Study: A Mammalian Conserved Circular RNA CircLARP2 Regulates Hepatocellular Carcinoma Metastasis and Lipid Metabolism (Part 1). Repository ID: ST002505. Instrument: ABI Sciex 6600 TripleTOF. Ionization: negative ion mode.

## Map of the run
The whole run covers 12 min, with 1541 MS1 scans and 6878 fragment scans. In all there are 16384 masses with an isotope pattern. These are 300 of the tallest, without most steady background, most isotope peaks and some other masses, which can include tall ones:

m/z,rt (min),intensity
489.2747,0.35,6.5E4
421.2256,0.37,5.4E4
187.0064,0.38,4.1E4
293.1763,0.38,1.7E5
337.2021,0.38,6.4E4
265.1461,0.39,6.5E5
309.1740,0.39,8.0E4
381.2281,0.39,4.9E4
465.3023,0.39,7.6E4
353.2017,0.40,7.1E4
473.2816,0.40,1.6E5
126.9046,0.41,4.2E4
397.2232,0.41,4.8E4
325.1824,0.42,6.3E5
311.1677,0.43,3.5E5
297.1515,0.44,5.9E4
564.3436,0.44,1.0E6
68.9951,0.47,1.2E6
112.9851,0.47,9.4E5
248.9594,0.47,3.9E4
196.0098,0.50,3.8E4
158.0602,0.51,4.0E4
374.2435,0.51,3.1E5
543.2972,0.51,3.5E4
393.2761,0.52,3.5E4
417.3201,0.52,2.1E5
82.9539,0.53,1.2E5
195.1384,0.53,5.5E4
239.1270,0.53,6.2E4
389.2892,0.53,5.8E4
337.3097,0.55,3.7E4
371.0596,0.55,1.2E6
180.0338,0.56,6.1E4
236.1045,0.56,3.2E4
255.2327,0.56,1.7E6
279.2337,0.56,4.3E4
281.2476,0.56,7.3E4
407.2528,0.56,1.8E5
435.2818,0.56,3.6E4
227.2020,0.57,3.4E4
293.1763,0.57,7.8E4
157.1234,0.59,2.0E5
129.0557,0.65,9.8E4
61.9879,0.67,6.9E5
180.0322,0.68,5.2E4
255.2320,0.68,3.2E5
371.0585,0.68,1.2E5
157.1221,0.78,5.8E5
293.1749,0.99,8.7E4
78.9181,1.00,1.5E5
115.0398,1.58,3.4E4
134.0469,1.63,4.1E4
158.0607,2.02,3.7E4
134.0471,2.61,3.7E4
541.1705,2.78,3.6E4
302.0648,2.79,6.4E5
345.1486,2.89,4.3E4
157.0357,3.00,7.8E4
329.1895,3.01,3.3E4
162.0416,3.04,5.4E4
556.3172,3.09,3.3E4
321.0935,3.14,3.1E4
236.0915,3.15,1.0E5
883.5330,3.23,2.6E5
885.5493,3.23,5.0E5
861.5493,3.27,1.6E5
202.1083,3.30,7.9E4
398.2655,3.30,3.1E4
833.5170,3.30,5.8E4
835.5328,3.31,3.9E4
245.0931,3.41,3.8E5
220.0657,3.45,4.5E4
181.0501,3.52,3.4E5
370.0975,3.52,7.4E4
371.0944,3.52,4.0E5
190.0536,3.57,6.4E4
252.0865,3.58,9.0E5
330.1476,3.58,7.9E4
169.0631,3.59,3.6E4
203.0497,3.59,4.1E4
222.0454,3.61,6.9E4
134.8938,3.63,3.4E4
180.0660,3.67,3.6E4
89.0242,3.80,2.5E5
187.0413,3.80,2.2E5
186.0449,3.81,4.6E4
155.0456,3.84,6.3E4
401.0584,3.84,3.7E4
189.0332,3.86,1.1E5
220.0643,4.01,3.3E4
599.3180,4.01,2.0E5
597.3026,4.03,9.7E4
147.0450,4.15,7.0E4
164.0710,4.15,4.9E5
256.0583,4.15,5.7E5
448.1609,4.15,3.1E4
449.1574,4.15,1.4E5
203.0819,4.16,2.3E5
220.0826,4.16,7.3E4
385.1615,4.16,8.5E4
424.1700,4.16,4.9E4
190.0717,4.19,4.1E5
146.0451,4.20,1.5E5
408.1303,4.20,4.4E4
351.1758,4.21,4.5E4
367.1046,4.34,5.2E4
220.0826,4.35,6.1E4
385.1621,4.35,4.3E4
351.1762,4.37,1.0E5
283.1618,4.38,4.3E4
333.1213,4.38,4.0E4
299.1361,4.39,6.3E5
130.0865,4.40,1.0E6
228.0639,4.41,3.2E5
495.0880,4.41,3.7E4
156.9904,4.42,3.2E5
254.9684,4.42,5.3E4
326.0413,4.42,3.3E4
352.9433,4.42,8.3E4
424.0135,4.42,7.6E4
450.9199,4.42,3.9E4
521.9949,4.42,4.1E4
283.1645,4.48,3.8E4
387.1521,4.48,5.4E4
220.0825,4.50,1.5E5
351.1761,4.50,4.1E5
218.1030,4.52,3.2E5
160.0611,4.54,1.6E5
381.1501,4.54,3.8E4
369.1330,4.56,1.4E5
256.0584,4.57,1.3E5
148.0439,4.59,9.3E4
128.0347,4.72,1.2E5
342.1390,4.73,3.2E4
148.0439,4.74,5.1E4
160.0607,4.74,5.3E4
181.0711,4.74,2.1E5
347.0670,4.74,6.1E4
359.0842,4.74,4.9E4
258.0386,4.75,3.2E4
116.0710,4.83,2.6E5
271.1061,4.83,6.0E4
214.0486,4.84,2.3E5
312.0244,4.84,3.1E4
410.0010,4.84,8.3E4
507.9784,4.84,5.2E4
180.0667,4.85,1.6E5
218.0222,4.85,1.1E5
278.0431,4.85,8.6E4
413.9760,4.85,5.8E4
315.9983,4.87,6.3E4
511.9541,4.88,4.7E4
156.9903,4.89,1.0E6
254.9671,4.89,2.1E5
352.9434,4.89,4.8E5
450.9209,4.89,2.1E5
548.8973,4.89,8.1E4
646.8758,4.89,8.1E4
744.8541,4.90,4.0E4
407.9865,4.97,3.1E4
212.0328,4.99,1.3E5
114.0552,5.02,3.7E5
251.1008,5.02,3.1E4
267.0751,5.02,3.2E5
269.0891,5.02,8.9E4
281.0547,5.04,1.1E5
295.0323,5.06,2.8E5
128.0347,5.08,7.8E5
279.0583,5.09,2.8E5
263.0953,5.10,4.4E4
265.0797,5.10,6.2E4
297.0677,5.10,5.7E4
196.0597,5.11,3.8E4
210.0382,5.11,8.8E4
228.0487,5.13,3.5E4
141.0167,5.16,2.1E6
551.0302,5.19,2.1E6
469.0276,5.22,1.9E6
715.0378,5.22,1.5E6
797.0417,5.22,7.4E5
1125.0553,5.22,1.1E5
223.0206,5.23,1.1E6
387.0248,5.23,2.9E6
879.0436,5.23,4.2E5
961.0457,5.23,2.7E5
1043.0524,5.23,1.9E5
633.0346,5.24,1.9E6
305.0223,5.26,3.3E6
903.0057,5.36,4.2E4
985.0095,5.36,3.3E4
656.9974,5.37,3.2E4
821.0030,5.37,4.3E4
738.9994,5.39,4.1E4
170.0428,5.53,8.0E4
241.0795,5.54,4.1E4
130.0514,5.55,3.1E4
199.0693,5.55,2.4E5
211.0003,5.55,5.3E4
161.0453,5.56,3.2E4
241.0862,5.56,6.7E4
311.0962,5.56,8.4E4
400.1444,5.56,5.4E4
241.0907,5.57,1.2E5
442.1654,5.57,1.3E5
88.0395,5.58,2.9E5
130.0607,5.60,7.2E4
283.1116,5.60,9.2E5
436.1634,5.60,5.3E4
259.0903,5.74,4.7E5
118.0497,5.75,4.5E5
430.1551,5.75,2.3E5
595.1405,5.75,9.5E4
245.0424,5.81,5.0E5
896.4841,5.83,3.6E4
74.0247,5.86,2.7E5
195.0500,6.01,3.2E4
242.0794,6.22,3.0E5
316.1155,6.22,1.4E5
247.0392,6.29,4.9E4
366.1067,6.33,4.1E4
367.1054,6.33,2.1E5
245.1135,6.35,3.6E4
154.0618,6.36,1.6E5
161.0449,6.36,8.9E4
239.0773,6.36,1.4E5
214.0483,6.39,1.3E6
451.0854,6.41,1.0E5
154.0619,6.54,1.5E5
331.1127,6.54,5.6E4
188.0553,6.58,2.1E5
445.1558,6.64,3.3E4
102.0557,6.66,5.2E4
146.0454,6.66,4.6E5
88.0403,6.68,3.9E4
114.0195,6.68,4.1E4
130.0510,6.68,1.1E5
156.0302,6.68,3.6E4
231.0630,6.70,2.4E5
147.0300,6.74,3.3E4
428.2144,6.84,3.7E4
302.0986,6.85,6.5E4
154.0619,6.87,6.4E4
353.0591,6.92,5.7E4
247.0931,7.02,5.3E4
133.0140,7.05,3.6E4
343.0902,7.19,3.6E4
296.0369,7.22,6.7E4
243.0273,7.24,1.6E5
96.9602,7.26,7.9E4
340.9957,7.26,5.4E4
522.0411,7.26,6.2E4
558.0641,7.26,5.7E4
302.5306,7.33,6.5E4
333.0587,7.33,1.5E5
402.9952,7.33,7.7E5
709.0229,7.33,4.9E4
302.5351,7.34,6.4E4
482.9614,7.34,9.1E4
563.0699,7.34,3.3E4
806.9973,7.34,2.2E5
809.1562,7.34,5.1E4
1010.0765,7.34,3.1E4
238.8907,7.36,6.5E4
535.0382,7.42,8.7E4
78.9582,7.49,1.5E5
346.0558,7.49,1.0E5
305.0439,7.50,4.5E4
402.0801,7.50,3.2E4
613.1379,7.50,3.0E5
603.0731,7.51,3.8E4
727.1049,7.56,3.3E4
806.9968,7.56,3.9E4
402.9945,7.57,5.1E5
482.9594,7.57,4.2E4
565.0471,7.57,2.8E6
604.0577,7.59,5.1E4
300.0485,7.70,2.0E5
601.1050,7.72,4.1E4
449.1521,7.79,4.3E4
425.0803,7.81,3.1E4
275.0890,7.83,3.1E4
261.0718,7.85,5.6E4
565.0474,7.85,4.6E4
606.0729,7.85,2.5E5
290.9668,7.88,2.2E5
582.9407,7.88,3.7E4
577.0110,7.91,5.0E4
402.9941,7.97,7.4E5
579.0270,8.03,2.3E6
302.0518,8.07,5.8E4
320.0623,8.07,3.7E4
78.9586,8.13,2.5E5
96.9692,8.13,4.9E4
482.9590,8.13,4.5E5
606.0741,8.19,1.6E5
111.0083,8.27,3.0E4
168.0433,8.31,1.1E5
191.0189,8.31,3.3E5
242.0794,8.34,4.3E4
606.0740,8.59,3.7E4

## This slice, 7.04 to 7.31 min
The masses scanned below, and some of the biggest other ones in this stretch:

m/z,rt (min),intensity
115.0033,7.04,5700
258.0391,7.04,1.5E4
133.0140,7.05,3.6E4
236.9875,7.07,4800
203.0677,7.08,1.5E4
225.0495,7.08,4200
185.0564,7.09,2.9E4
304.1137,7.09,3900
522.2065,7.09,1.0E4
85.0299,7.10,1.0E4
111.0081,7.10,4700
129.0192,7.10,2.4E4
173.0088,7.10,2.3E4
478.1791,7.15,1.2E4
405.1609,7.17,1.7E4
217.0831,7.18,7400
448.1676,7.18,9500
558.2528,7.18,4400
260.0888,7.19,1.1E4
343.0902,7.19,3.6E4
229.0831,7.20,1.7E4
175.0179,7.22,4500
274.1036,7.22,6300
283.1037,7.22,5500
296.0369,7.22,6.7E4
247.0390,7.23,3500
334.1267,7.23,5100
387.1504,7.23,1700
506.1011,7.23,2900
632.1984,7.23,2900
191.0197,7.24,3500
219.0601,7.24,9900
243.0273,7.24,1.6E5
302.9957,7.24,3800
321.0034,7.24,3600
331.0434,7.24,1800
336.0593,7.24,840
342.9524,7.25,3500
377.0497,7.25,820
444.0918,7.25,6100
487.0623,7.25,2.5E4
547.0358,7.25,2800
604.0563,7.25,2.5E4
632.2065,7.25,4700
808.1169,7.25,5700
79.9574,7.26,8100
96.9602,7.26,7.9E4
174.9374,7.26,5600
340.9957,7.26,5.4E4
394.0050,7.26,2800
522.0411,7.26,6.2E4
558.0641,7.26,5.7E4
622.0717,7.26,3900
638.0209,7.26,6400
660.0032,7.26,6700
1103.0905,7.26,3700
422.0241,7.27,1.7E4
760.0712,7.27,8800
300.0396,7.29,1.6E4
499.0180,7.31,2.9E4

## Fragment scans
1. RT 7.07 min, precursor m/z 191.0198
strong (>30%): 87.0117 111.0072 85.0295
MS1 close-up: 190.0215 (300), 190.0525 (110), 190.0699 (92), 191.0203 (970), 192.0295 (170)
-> Composition C6H7O7-; not identified further. Confidence 0.95.
Peaks:
- 85.0295 C4H5O2-
- 111.0072 C5H3O3- loss of CH4O4

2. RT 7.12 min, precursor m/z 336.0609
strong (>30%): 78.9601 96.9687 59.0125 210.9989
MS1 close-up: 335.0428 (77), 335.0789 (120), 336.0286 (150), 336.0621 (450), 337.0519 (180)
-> Ion C10H15N3O8P-, likely [M-H]- of C10H16N3O8P; structure open. A better scan would help confirm this. Confidence 0.76.
Possible structures for C10H16N3O8P [M-H]- (probability):
- 5-methylcytidine 5'-monophosphate, Cc1cn(C2OC(COP(=O)(O)O)C(O)C2O)c(O)nc1=N 35%
- N(3)-methylcytidine 5'-monophosphate, Cn1c(=N)ccn(C2OC(COP(=O)(O)O)C(O)C2O)c1=O 3%
- other 62%
Peaks:
- 78.9601 O3P-
- 96.9687 H2O4P-

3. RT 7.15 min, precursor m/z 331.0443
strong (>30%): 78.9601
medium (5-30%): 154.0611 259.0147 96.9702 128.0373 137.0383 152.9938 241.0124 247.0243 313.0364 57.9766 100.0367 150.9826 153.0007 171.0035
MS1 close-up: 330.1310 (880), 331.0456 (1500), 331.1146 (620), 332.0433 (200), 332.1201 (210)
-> Reads as inorganic or metal-containing ion. A better scan would help confirm this. Confidence 0.78.

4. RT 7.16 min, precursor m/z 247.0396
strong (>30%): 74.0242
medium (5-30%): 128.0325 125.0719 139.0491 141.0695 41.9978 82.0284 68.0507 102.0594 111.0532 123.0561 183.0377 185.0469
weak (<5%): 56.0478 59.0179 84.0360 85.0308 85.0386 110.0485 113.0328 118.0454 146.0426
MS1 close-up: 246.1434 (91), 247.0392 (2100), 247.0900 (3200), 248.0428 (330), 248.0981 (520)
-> Ion C8H11N2O5S-, likely [M-H]- of C8H12N2O5S; structure open. Confidence 0.86. Likely class: Carboxylic acids and derivatives. The spectrum may be mixed.
Possible structures for C8H12N2O5S [M-H]- (probability):
- O=C(O)CNC(=O)C1CSCC(C(=O)O)N1 (in silico) 15%
- other 85%
Peaks:
- 41.9978 CNO-
- 68.0507 C4H6N-
- 74.0242 C2H4NO2-
- 82.0284 C4H4NO-
- 123.0561 C6H7N2O-
- 125.0719 C6H9N2O-
- 185.0469 C8H9O5- loss of H2N2S

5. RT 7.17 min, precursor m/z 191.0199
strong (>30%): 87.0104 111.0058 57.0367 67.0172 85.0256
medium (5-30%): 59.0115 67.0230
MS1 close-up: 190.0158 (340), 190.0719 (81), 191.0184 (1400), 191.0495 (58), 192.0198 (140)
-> Composition C6H7O7-; not identified further. A better scan would help confirm this. Much of the strong signal is not assigned to this ion.

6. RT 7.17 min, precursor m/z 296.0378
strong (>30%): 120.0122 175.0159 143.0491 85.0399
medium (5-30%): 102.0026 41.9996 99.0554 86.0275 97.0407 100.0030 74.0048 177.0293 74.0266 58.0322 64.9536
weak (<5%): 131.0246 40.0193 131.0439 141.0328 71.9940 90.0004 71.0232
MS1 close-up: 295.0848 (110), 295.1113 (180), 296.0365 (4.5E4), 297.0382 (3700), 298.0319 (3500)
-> Level 3: C8H15N3O5S2 | [M-H]- | Cystinylglycine or isomer | NC(CSSCC(N)C(=O)NCC(=O)O)C(=O)O.
Peaks:
- 85.0399 C3H5N2O-
- 97.0407 C4H5N2O-
- 100.0030 C3H2NO3-
- 102.0026 C3H4NOS-
- 120.0122 C3H6NO2S-
- 177.0293 C8H5N2O3-

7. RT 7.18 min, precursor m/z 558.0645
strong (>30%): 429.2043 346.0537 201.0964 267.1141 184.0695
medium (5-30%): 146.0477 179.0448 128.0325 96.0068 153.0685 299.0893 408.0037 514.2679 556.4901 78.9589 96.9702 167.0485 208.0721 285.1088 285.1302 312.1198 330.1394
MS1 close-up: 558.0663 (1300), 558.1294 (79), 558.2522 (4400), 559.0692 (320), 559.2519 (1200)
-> Composition C15H22N5O14P2-; not identified further. A better scan would help confirm this. The spectrum may be mixed.

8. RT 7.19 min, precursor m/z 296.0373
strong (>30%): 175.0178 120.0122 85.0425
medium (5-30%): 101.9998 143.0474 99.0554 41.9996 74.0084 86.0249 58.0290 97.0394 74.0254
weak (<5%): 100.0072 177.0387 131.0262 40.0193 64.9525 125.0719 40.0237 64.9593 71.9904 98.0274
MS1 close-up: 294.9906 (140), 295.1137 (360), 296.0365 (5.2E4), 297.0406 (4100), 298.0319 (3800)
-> Composition C8H14N3O5S2-; not identified further. Confidence 1.00. Likely class: Carboxylic acids and derivatives.
Peaks:
- 41.9996 CNO-
- 58.0290 C2H4NO-
- 74.0084 C2H4NS-
- 74.0254 C2H4NO2-
- 86.0249 C3H4NO2-
- 97.0394 C4H5N2O-
- 99.0554 C4H7N2O-
- 120.0122 C3H6NO2S-
- 143.0474 C5H7N2O3-
- 175.0178 C5H7N2O3S-

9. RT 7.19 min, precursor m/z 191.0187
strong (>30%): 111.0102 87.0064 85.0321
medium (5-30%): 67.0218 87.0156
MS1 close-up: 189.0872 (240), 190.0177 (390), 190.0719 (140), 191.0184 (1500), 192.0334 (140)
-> Composition C6H7O7-; not identified further. Much of the strong signal is not assigned to this ion.

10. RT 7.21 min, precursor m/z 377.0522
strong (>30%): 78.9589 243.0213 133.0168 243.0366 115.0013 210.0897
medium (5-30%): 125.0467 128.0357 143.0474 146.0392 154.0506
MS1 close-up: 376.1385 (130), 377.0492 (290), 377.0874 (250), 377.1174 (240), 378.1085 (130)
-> Ion formula probably C10H18O13P-. This ion alone may not settle the call. The spectrum may be mixed.

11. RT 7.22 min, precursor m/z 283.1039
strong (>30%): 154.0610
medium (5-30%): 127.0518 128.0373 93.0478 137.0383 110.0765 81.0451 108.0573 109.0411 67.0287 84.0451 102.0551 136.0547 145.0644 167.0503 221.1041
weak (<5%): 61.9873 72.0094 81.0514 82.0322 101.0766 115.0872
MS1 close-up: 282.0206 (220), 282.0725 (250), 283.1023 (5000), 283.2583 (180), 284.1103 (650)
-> Ion C11H15N4O5-, likely [M-H]- of C11H16N4O5; structure open. Confidence 0.97. Likely class: Carboxylic acids and derivatives.
Possible structures for C11H16N4O5 [M-H]- (probability):
- gamma-Glu-His, NC(CCC(=O)NC(Cc1cnc[nH]1)C(=O)O)C(=O)O 50%
- other 50%
Peaks:
- 67.0287 C3H3N2-
- 81.0451 C4H5N2-
- 84.0451 C4H6NO-
- 102.0551 C4H8NO2-
- 108.0573 C5H6N3-
- 109.0411 C5H5N2O-
- 127.0518 C5H7N2O2-
- 154.0610 C6H8N3O2-
- 221.1041 C10H13N4O2- loss of CH2O3

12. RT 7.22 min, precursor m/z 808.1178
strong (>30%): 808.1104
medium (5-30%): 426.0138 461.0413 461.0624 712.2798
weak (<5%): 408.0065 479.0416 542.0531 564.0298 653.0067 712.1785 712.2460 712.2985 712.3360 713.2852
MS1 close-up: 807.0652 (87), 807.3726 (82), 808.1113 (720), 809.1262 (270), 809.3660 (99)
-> Tentatively Acetyl-CoA, CC(=O)SCCNC(=O)CCNC(=O)C(O)C(C)(C)COP(=O)(O)OP(=O)(O)OCC1OC(n2cnc3c(N)ncnc32)C(O)C1OP(=O)(O)O or a related isomer (C23H38N7O17P3S, [M-H]-). Confidence 0.60.
Possible structures for C23H38N7O17P3S [M-H]- (probability):
- Acetyl-CoA, CC(=O)SCCNC(=O)CCNC(=O)C(O)C(C)(C)COP(=O)(O)OP(=O)(O)OCC1OC(n2cnc3c(N)ncnc32)C(O)C1OP(=O)(O)O 39%
- CC(C)(COP(=O)(O)OP(=O)(O)OCC1OC(n2cnc3c(N)ncnc32)C(O)C1OP(=O)(O)O)C(O)C(=O)NCCC(=O)NCCSCC=O 12%
- CC(=O)SCCNC(=O)CCNC(=O)C(O)C(C)(C)COP(=O)(O)OP(=O)(O)OCC1OC(n2cnc3c(N)ncnc32)C(OP(=O)(O)O)C1O 6%
- other 43%

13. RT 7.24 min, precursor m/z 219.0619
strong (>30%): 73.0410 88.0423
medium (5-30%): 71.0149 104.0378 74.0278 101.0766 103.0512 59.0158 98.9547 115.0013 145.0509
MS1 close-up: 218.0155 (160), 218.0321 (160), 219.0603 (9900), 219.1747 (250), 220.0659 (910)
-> Likely H-ser-asp-oh, NC(CO)C(=O)NC(CC(=O)O)C(=O)O or a close isomer (C7H12N2O6, [M-H]-). Confidence 0.73. Likely class: Carboxylic acids and derivatives.
Peaks:
- 71.0149 C3H3O2-
- 73.0410 C2H5N2O-
- 103.0512 C3H7N2O2-
- 145.0509 C6H9O4- loss of CH2N2O2

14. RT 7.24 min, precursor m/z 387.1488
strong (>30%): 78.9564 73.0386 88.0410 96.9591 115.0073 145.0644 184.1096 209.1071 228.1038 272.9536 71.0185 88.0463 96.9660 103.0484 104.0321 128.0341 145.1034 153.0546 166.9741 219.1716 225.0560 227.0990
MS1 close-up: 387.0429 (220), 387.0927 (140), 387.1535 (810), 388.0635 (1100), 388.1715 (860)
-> Ion formula probably C15H23N4O8-. This ion alone may not settle the call. Much of the strong signal is not assigned to this ion.

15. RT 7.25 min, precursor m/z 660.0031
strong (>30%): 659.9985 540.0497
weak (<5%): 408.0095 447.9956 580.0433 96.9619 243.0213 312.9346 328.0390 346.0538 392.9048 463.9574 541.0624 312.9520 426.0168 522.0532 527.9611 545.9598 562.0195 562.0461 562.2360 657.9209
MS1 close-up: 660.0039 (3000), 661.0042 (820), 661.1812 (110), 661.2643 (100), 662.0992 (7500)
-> Ion formula probably C15H21N5NaO17P2S-. This ion alone may not settle the call.

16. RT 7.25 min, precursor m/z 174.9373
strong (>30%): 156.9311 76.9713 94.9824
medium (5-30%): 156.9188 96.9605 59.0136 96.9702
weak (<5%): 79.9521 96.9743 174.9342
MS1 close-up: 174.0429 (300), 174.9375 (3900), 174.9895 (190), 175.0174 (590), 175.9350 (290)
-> Reads as inorganic or metal-containing ion. Confidence 0.80.

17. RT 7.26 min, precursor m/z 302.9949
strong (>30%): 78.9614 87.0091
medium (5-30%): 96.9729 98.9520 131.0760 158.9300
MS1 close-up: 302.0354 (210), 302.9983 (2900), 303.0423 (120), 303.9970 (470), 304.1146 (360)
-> Reads as inorganic or metal-containing ion. Confidence 0.65.

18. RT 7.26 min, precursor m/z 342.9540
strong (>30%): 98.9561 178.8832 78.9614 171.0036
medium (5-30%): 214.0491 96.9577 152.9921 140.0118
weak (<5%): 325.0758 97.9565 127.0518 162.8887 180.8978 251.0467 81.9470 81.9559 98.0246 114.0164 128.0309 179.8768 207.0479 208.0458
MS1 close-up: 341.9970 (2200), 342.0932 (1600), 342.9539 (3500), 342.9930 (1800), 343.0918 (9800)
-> Reads as inorganic or metal-containing ion. Confidence 0.80. The spectrum may be mixed.

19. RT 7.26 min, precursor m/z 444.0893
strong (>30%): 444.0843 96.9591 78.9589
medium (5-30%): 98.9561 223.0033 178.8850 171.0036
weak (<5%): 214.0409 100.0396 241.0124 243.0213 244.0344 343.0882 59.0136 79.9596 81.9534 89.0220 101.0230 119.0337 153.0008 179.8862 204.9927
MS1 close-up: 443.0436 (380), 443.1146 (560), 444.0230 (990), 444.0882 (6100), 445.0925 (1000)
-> Reads as inorganic or metal-containing ion. A better scan would help confirm this. Confidence 0.78.

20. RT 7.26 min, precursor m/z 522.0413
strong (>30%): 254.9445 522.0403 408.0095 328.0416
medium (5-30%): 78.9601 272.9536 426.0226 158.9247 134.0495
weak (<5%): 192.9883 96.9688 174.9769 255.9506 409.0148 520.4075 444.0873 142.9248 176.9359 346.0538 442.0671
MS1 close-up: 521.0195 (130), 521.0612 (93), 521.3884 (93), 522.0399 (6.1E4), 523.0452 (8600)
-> Ion C15H18N5O12P2-, likely [M-H]- of C15H19N5O12P2; structure open. Confidence 0.99. Likely class: Purine nucleotides.
Possible structures for C15H19N5O12P2 [M-H]- (probability):
- Nc1ncnc2c1ncn2C1OC(COP(=O)(O)OP(=O)(O)OCC2C=CC(=O)O2)C(O)C1O (in silico) 16%
- other 84%
Peaks:
- 78.9601 O3P-
- 96.9688 H2O4P-
- 426.0226 C10H14N5O10P2- loss of C5H4O2
- 522.0403 C15H18N5O12P2- precursor

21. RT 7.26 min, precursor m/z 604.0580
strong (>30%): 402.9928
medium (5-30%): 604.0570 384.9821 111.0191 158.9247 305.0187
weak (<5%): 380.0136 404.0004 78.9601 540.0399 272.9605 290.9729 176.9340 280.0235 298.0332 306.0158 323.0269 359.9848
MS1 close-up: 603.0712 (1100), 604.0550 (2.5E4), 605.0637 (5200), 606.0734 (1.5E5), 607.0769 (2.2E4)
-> Composition C17H24N3O17P2-; not identified further.

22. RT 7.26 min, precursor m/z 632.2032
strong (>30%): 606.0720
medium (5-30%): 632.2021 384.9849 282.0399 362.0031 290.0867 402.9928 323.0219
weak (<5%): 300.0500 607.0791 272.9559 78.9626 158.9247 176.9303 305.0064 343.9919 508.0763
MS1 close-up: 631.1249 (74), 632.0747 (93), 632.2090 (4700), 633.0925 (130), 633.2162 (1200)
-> Composition C23H38NO19-; not identified further. Much of the strong signal is not assigned to this ion.

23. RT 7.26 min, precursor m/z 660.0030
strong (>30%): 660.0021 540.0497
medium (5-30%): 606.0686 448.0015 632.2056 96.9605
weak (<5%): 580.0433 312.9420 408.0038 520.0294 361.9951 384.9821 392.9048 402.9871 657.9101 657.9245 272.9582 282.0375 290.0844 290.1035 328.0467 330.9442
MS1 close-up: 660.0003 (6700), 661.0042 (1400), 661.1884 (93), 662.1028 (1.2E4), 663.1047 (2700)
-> Ion formula probably C15H21N5NaO17P2S-. This ion alone may not settle the call.

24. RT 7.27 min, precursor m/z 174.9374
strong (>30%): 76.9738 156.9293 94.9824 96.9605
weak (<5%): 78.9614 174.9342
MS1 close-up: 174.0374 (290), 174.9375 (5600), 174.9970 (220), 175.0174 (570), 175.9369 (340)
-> Reads as inorganic or metal-containing ion. Confidence 0.80.

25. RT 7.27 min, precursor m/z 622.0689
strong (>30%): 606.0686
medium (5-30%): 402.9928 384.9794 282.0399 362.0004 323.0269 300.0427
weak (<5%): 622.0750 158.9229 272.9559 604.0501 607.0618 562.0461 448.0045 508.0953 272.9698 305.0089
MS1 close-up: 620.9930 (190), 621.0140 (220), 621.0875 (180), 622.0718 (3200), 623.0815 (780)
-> Composition C17H26N3O18P2-; not identified further. This ion alone may not settle the call.

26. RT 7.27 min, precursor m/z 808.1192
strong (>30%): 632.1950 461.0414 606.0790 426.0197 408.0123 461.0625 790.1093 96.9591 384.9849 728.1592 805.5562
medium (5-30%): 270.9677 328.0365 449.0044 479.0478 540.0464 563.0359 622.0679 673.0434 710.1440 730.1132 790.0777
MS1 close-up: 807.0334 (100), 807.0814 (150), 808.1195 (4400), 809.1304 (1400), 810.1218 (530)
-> Composition C23H37N7O17P3S-; not identified further. Confidence 0.97. Likely class: Fatty Acyls.
Peaks:
- 96.9591 HO4S-
- 710.1440 C23H34N7O13P2S- loss of H3PO4
- 790.1093 C23H35N7O16P3S- loss of H2O

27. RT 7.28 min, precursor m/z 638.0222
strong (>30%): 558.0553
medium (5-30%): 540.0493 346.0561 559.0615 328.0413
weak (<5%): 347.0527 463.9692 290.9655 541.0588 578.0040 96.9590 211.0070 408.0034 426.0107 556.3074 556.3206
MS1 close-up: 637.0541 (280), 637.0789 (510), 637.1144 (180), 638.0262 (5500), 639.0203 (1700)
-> Ion C15H22N5O17P2S-, likely [M-H]- of C15H23N5O17P2S; structure open. Confidence 0.77. Likely class: Purine nucleotides.
Peaks:
- 558.0553 C15H21N5O14PS- loss of HPO3

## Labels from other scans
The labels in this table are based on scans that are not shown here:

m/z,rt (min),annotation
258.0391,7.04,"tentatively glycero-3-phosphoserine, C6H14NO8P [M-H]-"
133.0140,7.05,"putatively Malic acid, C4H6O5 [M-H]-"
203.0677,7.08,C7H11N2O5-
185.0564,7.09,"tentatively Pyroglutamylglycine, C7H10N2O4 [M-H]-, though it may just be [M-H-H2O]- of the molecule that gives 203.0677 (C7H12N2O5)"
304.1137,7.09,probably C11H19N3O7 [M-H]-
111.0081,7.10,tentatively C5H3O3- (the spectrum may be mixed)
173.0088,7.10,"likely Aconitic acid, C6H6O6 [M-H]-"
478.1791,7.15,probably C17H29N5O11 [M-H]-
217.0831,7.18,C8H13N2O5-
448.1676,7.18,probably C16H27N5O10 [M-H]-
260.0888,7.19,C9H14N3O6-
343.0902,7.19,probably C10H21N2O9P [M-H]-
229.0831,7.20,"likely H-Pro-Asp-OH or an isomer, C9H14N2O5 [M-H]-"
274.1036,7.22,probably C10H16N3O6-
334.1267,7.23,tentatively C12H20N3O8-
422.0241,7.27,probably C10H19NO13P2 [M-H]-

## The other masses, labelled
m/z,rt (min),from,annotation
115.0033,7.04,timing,probably [M-H-H2O]- of the molecule that gives 133.0140 (putatively Malic acid)
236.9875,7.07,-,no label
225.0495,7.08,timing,probably [M+Na-2H]- of the molecule that gives 203.0677 (C7H12N2O5)
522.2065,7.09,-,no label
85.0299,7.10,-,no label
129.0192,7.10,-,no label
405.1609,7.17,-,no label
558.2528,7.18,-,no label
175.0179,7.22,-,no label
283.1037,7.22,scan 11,probably C11H16N4O5 [M-H]-
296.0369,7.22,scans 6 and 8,"tentatively Cystinylglycine or an isomer, C8H15N3O5S2 [M-H]-"
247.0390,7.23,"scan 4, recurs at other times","probably C8H12N2O5S [M-H]- (the spectrum may be mixed) (perhaps background, or a peak's tail)"
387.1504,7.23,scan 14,tentatively C15H23N4O8- (the spectrum may be mixed)
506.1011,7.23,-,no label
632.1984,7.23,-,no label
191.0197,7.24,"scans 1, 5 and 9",C6H7O7-
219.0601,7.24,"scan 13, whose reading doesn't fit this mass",no label
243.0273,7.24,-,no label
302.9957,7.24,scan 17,probably an inorganic or metal-containing ion
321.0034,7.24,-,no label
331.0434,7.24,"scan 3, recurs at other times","probably an inorganic or metal-containing ion (perhaps background, or a peak's tail)"
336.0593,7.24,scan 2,probably C10H16N3O8P [M-H]-
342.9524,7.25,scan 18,probably an inorganic or metal-containing ion
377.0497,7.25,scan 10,tentatively C10H18O13P- (the spectrum may be mixed)
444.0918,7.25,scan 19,probably an inorganic or metal-containing ion
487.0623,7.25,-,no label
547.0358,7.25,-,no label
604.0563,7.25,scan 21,probably C17H24N3O17P2-
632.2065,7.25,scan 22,probably C23H38NO19- (the spectrum may be mixed)
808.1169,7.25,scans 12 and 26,"tentatively Acetyl-CoA or an isomer, C23H38N7O17P3S [M-H]-"
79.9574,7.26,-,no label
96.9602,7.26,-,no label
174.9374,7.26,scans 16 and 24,probably an inorganic or metal-containing ion
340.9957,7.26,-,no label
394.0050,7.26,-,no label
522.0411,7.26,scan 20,probably C15H19N5O12P2 [M-H]-
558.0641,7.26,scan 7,probably C15H22N5O14P2- (the spectrum may be mixed)
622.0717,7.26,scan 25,probably C17H26N3O18P2-
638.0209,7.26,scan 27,probably C15H23N5O17P2S [M-H]-
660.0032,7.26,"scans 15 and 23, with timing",probably [M+Na-2H]- of the molecule that gives 638.0209 (C15H23N5O17P2S)
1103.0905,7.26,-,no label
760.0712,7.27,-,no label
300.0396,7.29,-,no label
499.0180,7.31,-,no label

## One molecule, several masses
- At 7.05 min, 2 masses probably come from one molecule, putatively Malic acid (C4H6O5): 133.0140 [M-H]- and 115.0033 [M-H-H2O]-.
- At 7.08 min, 2 masses probably come from one molecule, C7H12N2O5: 203.0677 [M-H]- and 225.0495 [M+Na-2H]-.
- At 7.26 min, 2 masses probably come from one molecule, C15H23N5O17P2S: 638.0209 [M-H]- and 660.0032 [M+Na-2H]-.